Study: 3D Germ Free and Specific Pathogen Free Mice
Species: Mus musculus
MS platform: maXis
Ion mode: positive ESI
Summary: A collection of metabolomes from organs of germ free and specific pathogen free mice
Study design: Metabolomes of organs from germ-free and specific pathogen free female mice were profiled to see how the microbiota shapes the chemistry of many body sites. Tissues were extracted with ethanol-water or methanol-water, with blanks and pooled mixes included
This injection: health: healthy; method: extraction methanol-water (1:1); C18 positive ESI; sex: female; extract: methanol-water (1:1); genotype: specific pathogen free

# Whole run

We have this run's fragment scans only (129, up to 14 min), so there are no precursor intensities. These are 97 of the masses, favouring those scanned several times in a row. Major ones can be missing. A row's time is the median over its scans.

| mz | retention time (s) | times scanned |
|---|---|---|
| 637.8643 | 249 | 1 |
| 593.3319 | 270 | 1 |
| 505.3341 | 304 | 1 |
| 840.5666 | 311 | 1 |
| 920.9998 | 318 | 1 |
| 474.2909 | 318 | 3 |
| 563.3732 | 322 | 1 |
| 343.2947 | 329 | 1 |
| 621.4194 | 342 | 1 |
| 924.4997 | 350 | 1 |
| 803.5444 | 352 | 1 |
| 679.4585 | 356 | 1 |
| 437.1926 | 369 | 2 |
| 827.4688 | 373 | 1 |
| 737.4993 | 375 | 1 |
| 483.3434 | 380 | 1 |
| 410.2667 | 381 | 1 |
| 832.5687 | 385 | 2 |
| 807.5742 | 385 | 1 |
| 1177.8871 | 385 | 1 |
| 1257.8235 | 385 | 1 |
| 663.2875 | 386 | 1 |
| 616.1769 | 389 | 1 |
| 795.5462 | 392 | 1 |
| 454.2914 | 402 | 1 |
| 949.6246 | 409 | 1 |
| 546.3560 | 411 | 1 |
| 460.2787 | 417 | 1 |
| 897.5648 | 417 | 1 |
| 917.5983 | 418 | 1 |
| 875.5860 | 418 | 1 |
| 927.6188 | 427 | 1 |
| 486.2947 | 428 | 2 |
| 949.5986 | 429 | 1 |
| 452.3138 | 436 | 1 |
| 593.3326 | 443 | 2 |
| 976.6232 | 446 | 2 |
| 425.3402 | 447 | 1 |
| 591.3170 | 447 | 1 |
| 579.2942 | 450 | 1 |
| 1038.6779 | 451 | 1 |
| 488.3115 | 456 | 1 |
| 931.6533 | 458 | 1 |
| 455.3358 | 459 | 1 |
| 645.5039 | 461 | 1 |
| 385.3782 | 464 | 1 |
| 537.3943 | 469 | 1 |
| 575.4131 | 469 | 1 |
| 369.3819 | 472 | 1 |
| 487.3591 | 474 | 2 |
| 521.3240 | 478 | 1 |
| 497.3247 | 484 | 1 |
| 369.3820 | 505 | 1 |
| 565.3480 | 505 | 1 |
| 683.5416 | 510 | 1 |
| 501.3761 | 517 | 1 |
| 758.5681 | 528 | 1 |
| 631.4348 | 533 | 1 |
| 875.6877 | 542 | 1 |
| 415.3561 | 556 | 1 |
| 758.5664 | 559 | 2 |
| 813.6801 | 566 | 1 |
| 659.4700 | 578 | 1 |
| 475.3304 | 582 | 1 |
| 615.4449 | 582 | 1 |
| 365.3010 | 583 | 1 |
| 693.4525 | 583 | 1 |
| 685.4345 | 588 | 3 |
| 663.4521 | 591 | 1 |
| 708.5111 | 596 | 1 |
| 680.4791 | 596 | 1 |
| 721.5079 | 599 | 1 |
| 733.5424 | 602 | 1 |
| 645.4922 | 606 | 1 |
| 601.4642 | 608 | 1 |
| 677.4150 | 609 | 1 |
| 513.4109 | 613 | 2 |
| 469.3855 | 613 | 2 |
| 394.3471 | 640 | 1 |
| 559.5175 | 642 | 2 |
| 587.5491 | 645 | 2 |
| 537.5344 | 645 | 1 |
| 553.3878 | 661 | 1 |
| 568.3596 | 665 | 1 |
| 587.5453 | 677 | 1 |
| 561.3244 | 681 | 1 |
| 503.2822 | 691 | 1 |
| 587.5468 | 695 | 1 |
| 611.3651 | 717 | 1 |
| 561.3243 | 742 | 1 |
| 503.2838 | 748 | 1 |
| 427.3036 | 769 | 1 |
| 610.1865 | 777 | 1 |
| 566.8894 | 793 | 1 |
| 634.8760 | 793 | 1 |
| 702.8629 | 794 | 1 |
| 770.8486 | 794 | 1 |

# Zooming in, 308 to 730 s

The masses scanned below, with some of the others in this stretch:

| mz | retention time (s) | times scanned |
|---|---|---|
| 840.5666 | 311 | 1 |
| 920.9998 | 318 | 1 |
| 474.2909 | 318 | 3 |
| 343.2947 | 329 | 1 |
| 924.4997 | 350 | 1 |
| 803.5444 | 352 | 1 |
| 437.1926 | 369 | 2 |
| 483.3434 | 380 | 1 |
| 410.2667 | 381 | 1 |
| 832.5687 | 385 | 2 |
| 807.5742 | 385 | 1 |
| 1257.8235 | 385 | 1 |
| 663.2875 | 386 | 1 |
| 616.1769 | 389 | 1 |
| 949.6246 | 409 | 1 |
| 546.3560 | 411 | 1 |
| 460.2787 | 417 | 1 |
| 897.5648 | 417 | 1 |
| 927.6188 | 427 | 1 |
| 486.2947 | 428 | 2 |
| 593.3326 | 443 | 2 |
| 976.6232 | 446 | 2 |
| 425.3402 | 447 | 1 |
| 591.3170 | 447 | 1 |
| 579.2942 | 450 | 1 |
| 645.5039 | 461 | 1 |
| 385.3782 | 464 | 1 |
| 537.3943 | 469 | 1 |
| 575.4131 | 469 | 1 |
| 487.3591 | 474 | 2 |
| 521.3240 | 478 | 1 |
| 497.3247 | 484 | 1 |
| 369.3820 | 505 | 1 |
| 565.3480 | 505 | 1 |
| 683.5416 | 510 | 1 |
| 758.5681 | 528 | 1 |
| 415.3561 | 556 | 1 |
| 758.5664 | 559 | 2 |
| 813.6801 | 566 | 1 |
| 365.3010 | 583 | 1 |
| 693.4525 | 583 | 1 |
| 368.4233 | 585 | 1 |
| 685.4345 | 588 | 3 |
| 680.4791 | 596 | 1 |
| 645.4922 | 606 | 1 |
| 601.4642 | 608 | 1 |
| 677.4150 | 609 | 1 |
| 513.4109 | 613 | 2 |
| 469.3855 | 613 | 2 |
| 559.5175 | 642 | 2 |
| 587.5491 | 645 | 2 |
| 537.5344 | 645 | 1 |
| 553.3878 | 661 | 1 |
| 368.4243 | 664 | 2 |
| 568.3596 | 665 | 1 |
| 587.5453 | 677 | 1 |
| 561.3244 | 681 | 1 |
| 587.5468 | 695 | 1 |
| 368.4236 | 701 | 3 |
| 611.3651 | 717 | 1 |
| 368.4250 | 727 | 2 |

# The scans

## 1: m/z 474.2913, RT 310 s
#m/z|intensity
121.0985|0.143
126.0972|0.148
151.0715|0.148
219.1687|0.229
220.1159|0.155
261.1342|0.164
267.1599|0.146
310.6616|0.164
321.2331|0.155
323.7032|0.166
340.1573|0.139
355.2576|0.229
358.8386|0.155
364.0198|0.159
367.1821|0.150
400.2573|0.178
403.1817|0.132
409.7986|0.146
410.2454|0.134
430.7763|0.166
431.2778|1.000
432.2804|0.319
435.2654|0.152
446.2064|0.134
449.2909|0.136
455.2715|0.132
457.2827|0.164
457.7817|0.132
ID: No confident formula. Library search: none.

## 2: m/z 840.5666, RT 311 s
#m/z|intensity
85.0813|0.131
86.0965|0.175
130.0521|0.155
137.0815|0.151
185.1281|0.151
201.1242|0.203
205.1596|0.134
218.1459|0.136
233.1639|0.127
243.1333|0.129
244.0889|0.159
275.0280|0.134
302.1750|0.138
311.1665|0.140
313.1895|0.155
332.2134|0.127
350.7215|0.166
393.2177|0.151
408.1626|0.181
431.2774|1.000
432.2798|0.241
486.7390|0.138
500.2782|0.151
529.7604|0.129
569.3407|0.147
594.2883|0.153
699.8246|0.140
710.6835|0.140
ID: By mass alone: 86.0965 C5H12N+. Often a marker: 86.0965 (leucine or isoleucine immonium); isomers are possible. No confident formula. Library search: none.

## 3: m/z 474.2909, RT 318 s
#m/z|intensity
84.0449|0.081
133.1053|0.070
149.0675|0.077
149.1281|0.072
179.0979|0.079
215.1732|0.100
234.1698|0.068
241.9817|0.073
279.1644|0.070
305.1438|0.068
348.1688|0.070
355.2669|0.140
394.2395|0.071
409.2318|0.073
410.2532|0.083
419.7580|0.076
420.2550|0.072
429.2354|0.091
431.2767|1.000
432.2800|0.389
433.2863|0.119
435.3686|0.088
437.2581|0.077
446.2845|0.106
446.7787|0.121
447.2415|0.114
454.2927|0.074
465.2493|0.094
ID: By mass alone: 149.1281 C6H17N2O2+, 84.0449 C4H6NO+. No confident formula. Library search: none.

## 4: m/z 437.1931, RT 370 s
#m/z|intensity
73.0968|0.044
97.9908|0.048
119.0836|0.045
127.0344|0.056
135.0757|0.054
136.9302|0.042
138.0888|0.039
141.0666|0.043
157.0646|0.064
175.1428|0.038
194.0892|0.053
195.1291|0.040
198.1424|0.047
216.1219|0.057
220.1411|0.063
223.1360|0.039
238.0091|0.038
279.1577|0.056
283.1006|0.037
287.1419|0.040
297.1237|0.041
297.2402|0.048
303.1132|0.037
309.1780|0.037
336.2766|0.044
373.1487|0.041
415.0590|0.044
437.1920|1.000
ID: Ion formula probably C24H30NaO6+. A better scan would help confirm this.

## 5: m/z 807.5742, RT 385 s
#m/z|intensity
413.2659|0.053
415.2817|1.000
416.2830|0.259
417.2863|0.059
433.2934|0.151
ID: Ion formula C48H80NaO8+; adduct and structure open. Likely class: Steroids and steroid derivatives.
Peaks: 413.2659 C24H38NaO4+

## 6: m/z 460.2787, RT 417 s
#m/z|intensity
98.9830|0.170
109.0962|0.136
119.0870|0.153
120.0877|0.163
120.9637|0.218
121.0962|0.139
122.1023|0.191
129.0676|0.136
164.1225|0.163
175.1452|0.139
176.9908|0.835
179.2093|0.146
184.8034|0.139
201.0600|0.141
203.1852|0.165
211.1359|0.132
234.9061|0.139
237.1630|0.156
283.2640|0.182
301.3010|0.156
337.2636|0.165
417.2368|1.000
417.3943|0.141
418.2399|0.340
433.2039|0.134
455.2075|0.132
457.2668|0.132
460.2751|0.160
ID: A weak lead: LPE O-16:1, C21H44NO6P, [M+Na]+.

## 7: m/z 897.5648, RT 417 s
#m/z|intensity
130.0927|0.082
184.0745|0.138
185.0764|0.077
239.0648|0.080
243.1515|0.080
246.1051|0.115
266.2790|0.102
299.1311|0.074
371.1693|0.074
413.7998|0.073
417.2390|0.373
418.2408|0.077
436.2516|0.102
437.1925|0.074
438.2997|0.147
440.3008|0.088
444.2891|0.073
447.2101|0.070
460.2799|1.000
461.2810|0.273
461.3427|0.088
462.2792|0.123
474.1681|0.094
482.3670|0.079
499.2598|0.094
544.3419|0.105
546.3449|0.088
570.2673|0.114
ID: Appears at about the same time as scan 6, and the two masses fit one molecule, C21H44NO6P, as [M+Na]+ there and [2M+Na]+ here. The ion is then C42H88N2NaO12P2+.
Peaks: 185.0764 C4H13N2O6+; 546.3449 C26H55NNaO5P2+

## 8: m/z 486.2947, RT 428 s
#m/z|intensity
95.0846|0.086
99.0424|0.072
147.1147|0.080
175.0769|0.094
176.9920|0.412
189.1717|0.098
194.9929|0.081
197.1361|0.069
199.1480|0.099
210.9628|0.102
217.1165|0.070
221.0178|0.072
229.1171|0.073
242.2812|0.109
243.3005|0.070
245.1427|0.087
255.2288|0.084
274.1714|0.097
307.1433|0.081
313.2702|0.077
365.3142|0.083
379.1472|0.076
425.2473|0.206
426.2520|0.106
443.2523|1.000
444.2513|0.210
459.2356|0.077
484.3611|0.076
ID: Likely the lipid LPE O-18:2 (C23H46NO6P, [M+Na]+).
Peaks: 95.0846 C7H11+; 99.0424 C3H8NaO2+; 176.9920 C3H7NaO5P+; 199.1480 C15H19+; 221.0178 C5H11NaO6P+; 443.2523 C21H41NaO6P+ (C2H5N lost)

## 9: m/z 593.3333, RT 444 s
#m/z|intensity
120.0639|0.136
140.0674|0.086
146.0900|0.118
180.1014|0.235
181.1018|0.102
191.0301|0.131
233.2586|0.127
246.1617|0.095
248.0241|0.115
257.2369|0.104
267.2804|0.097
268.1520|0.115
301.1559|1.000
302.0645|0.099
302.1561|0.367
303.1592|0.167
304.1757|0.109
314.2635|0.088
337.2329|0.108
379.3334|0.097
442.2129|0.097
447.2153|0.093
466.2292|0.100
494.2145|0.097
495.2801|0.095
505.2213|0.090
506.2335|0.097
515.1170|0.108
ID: Ion formula probably C33H45N4O6+. A better scan would help confirm this.
Peaks: 180.1014 C10H14NO2+; 181.1018 C14H13+; 191.0301 C5H7N2O6+; 267.2804 C17H35N2+; 268.1520 C12H20N4O3+•; 301.1559 C17H21N2O3+; 304.1757 C14H26NO6+; 337.2329 C15H33N2O6+; 447.2153 C28H31O5+
Possible structures for C33H44N4O6 [M+H]+ (probability): Urobilinogen, CCC1=C(C)C(Cc2[nH]c(Cc3[nH]c(CC4NC(=O)C(C)=C4CC)c(C)c3CCC(=O)O)c(CCC(=O)O)c2C)NC1=O: 0.24; CCC1=C(C)C(Cc2[nH]c(Cc3[nH]c(C=C4NC(=O)C(C)C4CC)c(C)c3CCC(O)O)c(CCC(=O)O)c2C)=NC1=O: 0.03; CCC1=C(C)C(Cc2[nH]c(Cc3[nH]c(C=C4NC(O)C(C)C4CC)c(C)c3CCC(=O)O)c(CCC(=O)O)c2C)=NC1=O: 0.03; not listed: 0.70

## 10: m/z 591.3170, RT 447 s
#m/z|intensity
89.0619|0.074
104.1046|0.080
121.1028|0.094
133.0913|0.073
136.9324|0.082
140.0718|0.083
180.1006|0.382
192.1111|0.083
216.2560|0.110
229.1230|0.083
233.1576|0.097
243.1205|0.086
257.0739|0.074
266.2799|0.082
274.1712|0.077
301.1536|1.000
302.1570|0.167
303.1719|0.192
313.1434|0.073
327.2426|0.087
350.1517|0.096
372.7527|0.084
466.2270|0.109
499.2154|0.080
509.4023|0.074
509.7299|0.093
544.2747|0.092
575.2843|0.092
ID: Ion formula probably C33H43N4O6+. Likely class: Tetrapyrroles and derivatives.
Peaks: 180.1006 C8H12N4O+•; 229.1230 C15H17O2+; 301.1536 C17H21N2O3+; 303.1719 C17H23N2O3+; 327.2426 C21H31N2O+; 466.2270 C30H30N2O3+•; 575.2843 C32H39N4O6+ (CH4 lost)

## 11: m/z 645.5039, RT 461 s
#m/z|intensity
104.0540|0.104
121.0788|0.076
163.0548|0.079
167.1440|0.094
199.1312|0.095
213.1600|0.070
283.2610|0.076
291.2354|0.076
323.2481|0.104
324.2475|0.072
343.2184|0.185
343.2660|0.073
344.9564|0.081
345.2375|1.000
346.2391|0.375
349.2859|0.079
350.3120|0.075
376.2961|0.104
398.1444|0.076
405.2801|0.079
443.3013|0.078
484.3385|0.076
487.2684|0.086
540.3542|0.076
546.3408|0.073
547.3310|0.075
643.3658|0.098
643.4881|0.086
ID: By mass alone: 167.1440 C11H19O+. No confident formula. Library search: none.

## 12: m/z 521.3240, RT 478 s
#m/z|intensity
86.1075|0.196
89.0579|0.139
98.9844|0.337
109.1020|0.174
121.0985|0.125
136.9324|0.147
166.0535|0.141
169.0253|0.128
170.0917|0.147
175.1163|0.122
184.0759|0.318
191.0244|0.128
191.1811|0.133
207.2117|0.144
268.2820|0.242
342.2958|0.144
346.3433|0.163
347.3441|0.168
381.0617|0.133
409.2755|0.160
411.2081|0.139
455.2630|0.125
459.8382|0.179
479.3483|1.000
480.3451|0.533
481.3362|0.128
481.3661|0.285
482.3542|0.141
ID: By mass alone: 170.0917 C7H12N3O2+, 109.1020 C8H13+. No confident formula. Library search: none.

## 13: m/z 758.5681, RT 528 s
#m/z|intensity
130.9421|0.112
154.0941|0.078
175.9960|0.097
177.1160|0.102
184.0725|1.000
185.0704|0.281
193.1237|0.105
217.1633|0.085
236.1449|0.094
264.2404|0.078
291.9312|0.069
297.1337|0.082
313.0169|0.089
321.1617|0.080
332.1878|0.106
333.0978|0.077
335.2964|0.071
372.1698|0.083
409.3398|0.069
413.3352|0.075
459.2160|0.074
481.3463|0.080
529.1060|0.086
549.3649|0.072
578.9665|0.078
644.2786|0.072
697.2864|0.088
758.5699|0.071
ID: Lipid: PC 34:2 (C42H80NO8P, [M+H]+).
Peaks: 175.9960 CH7NO7P+; 184.0725 C5H15NO4P+; 335.2964 C22H39O2+; 481.3463 C28H50O4P+; 758.5699 precursor

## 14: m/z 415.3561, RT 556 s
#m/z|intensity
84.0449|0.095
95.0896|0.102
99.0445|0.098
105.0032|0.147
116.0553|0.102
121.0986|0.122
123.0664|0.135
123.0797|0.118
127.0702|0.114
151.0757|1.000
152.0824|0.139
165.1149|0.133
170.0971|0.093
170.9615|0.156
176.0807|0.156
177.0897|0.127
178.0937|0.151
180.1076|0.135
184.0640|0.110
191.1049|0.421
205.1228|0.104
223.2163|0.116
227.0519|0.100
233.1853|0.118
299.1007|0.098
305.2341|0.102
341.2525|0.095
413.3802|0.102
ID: Ion formula probably C28H47O2+. Some main peaks are unassigned, so the spectrum may be mixed.

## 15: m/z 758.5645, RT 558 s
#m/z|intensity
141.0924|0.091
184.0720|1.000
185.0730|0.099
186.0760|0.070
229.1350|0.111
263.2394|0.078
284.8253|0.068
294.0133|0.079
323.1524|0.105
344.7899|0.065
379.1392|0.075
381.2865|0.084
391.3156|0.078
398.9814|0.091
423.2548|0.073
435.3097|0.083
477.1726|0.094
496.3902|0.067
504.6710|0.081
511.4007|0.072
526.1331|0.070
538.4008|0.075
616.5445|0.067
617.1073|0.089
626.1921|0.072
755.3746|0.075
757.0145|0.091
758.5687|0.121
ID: Lipid: PC 34:2 (C42H80NO8P, [M+H]+).
Peaks: 435.3097 C26H43O5+; 496.3902 C29H55NO3P+; 538.4008 C31H57NO4P+; 616.5445 C36H75NO4P+; 758.5687 precursor

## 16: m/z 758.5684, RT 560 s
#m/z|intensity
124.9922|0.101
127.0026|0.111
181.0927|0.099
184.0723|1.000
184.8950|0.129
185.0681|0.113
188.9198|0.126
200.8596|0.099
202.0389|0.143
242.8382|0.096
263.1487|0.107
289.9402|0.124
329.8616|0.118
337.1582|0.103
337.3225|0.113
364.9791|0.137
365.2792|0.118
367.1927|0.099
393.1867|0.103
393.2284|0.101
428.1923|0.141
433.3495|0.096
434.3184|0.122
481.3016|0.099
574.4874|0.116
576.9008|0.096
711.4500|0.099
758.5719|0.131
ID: [M+H]+ of PC 34:2, C42H80NO8P (rule-based lipid annotation). Sum composition; the individual chains are not resolved.
Peaks: 127.0026 C5H3O4+; 184.0723 C5H15NO4P+; 185.0681 C8H11NO4+•; 202.0389 C8H11O4P+•; 758.5719 precursor

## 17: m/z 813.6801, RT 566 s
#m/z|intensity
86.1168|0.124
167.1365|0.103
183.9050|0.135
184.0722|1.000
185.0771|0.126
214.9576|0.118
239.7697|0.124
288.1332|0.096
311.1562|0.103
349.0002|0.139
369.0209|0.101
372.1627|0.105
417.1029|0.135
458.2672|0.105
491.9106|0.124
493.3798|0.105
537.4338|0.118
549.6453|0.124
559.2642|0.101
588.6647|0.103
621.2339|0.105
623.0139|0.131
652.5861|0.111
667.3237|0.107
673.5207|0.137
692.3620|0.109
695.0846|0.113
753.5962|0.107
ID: Lipid: SM 42:2;O2 (C47H93N2O6P, [M+H]+).
Peaks: 184.0722 C5H15NO4P+; 537.4338 C32H60NO3P+•

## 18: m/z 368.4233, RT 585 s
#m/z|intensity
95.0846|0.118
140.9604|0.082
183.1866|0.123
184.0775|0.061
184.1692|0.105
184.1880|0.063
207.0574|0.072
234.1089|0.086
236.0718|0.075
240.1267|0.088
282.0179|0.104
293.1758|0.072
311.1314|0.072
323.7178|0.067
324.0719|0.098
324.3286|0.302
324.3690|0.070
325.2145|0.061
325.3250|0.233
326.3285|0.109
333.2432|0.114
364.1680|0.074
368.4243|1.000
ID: Ion formula probably C25H54N+. A better scan would help confirm this.

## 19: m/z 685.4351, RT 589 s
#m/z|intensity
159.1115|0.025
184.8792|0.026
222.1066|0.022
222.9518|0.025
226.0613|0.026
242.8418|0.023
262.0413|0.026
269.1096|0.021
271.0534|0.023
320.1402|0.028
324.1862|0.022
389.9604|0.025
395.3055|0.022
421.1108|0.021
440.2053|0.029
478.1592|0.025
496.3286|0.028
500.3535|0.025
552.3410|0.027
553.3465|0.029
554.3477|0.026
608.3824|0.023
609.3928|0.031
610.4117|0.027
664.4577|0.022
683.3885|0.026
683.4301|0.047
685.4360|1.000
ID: Ion formula C42H63NaO4P+; adduct and structure open. This ion alone may not settle the call.

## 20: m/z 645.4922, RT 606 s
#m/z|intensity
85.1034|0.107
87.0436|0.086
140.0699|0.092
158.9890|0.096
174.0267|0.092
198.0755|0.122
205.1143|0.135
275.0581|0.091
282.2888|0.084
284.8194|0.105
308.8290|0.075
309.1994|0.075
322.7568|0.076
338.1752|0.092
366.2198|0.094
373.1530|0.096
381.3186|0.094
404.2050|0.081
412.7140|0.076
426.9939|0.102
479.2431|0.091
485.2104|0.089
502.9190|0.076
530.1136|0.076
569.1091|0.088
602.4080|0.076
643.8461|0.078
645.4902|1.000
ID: sphingomyelin; SM 30:2;O2; C35H69N2O6P; [M+H]+. Only the total of carbons and double bonds is known.
Peaks: 87.0436 C4H7O2+; 140.0699 C7H10NO2+; 645.4902 precursor

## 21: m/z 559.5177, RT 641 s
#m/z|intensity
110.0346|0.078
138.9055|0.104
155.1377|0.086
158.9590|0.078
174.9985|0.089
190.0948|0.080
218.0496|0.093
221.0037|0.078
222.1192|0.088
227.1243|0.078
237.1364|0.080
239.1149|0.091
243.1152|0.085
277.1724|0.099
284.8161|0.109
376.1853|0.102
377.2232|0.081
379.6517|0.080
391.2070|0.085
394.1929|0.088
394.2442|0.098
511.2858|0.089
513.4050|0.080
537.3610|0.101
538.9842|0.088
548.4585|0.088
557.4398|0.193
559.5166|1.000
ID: Ion formula probably C34H68N2NaO2+. This ion alone may not settle the call.

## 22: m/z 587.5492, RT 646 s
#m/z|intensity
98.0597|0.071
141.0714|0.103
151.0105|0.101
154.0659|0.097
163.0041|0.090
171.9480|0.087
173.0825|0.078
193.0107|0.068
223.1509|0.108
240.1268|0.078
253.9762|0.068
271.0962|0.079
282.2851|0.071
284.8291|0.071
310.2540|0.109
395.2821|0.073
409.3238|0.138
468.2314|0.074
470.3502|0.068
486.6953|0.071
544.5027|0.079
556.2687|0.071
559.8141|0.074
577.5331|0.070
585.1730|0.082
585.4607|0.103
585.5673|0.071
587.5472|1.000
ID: Ion formula probably C36H72N2NaO2+. This ion alone may not settle the call.

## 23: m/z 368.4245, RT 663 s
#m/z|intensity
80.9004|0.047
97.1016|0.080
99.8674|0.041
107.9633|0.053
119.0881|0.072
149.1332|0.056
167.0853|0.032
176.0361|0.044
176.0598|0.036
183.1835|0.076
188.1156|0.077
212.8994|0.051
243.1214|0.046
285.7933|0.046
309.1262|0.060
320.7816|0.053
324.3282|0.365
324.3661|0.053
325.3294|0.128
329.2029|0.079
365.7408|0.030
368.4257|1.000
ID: Ion formula probably C25H54N+. A better scan would help confirm this.

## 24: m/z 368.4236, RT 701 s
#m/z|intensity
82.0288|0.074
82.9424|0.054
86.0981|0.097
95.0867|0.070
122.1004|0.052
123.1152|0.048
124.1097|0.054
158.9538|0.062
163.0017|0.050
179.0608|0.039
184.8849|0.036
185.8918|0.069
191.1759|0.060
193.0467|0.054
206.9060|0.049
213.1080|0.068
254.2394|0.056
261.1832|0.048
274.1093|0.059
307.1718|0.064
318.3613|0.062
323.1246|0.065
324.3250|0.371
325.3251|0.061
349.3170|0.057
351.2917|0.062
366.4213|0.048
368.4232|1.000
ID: Ion formula probably C25H54N+. A better scan would help confirm this.

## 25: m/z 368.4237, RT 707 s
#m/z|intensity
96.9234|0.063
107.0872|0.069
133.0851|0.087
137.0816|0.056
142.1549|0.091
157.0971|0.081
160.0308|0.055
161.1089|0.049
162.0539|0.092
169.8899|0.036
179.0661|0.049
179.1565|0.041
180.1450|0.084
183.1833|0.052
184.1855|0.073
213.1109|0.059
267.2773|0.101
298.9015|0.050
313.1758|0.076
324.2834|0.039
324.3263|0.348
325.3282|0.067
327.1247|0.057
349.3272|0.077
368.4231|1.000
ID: Ion formula probably C25H54N+. A better scan would help confirm this.

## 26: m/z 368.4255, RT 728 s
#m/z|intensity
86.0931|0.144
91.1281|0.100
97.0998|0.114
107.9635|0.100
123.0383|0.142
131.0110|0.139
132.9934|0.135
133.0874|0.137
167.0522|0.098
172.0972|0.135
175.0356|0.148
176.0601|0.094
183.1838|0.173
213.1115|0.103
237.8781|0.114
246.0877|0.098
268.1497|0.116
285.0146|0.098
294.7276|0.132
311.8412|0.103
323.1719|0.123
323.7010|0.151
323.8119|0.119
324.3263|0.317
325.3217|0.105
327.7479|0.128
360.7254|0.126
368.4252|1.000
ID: Ion formula probably C25H54N+. A better scan would help confirm this. Some main peaks are unassigned, so the spectrum may be mixed.

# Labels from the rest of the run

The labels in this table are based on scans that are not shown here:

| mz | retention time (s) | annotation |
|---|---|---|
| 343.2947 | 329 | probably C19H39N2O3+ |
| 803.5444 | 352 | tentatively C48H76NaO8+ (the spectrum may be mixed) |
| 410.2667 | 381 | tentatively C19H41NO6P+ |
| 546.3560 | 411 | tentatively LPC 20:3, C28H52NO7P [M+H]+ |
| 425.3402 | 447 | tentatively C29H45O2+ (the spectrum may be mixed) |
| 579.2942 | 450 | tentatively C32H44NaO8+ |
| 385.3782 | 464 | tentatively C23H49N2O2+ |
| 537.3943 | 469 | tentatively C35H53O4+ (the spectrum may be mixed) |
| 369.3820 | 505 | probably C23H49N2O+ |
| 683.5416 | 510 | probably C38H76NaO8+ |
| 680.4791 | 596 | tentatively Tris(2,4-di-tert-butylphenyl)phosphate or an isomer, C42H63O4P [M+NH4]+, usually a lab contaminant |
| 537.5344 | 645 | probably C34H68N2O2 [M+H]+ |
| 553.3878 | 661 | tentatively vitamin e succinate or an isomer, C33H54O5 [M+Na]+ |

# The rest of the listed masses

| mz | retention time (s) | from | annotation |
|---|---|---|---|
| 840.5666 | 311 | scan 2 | no label |
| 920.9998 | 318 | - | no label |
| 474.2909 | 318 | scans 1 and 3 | no label |
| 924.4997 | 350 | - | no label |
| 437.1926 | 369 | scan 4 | tentatively C24H30NaO6+ |
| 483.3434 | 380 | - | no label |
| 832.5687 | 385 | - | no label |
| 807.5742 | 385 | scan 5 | C48H80NaO8+ |
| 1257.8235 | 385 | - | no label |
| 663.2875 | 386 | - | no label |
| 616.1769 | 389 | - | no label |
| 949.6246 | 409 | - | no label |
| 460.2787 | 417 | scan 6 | tentatively LPE O-16:1, C21H44NO6P [M+Na]+ |
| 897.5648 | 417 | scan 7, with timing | probably [2M+Na]+ of the molecule that gives 460.2787 (tentatively LPE O-16:1) |
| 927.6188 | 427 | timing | probably [2M+H]+ of the molecule that gives 486.2947 (likely LPE O-18:2) |
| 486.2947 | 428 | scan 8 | likely LPE O-18:2, C23H46NO6P [M+Na]+ |
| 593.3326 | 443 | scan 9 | tentatively C33H45N4O6+ |
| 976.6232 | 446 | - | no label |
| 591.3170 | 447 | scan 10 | tentatively C33H43N4O6+ |
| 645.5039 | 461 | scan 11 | no label |
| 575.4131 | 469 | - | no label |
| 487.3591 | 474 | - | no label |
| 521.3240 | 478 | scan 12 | no label |
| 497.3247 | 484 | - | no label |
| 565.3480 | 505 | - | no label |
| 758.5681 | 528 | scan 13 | PC 34:2, C42H80NO8P [M+H]+ |
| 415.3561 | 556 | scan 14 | tentatively C28H47O2+ (the spectrum may be mixed) |
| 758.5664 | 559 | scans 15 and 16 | PC 34:2, C42H80NO8P [M+H]+ |
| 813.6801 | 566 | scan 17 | SM 42:2;O2, C47H93N2O6P [M+H]+ |
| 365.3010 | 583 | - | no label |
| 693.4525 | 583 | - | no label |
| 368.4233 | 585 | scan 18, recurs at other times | tentatively C25H54N+ (perhaps background, or a peak's tail) |
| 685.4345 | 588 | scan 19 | probably C42H63NaO4P+ |
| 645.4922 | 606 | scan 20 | SM 30:2;O2, C35H69N2O6P [M+H]+ |
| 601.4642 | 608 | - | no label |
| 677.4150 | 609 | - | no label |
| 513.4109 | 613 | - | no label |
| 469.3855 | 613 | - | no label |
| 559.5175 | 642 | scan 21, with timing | probably [M+Na]+ of the molecule that gives 537.5344 (C34H68N2O2) |
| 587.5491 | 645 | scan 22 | tentatively C36H72N2NaO2+ |
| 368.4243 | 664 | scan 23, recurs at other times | tentatively C25H54N+ (perhaps background, or a peak's tail) |
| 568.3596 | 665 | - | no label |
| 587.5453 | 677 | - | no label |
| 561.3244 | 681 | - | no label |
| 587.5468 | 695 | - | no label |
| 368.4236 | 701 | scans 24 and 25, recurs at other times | tentatively C25H54N+ (perhaps background, or a peak's tail) |
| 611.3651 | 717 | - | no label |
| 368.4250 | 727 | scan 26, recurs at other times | tentatively C25H54N+ (the spectrum may be mixed) (perhaps background, or a peak's tail) |

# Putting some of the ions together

- At 417 s, 2 masses probably come from one molecule, tentatively LPE O-16:1 (C21H44NO6P): 460.2787 [M+Na]+ and 897.5648 [2M+Na]+.
- At 428 s, 2 masses probably come from one molecule, likely LPE O-18:2 (C23H46NO6P): 486.2947 [M+Na]+ and 927.6188 [2M+H]+.
- At 645 s, 2 masses probably come from one molecule, C34H68N2O2: 537.5344 [M+H]+ and 559.5175 [M+Na]+.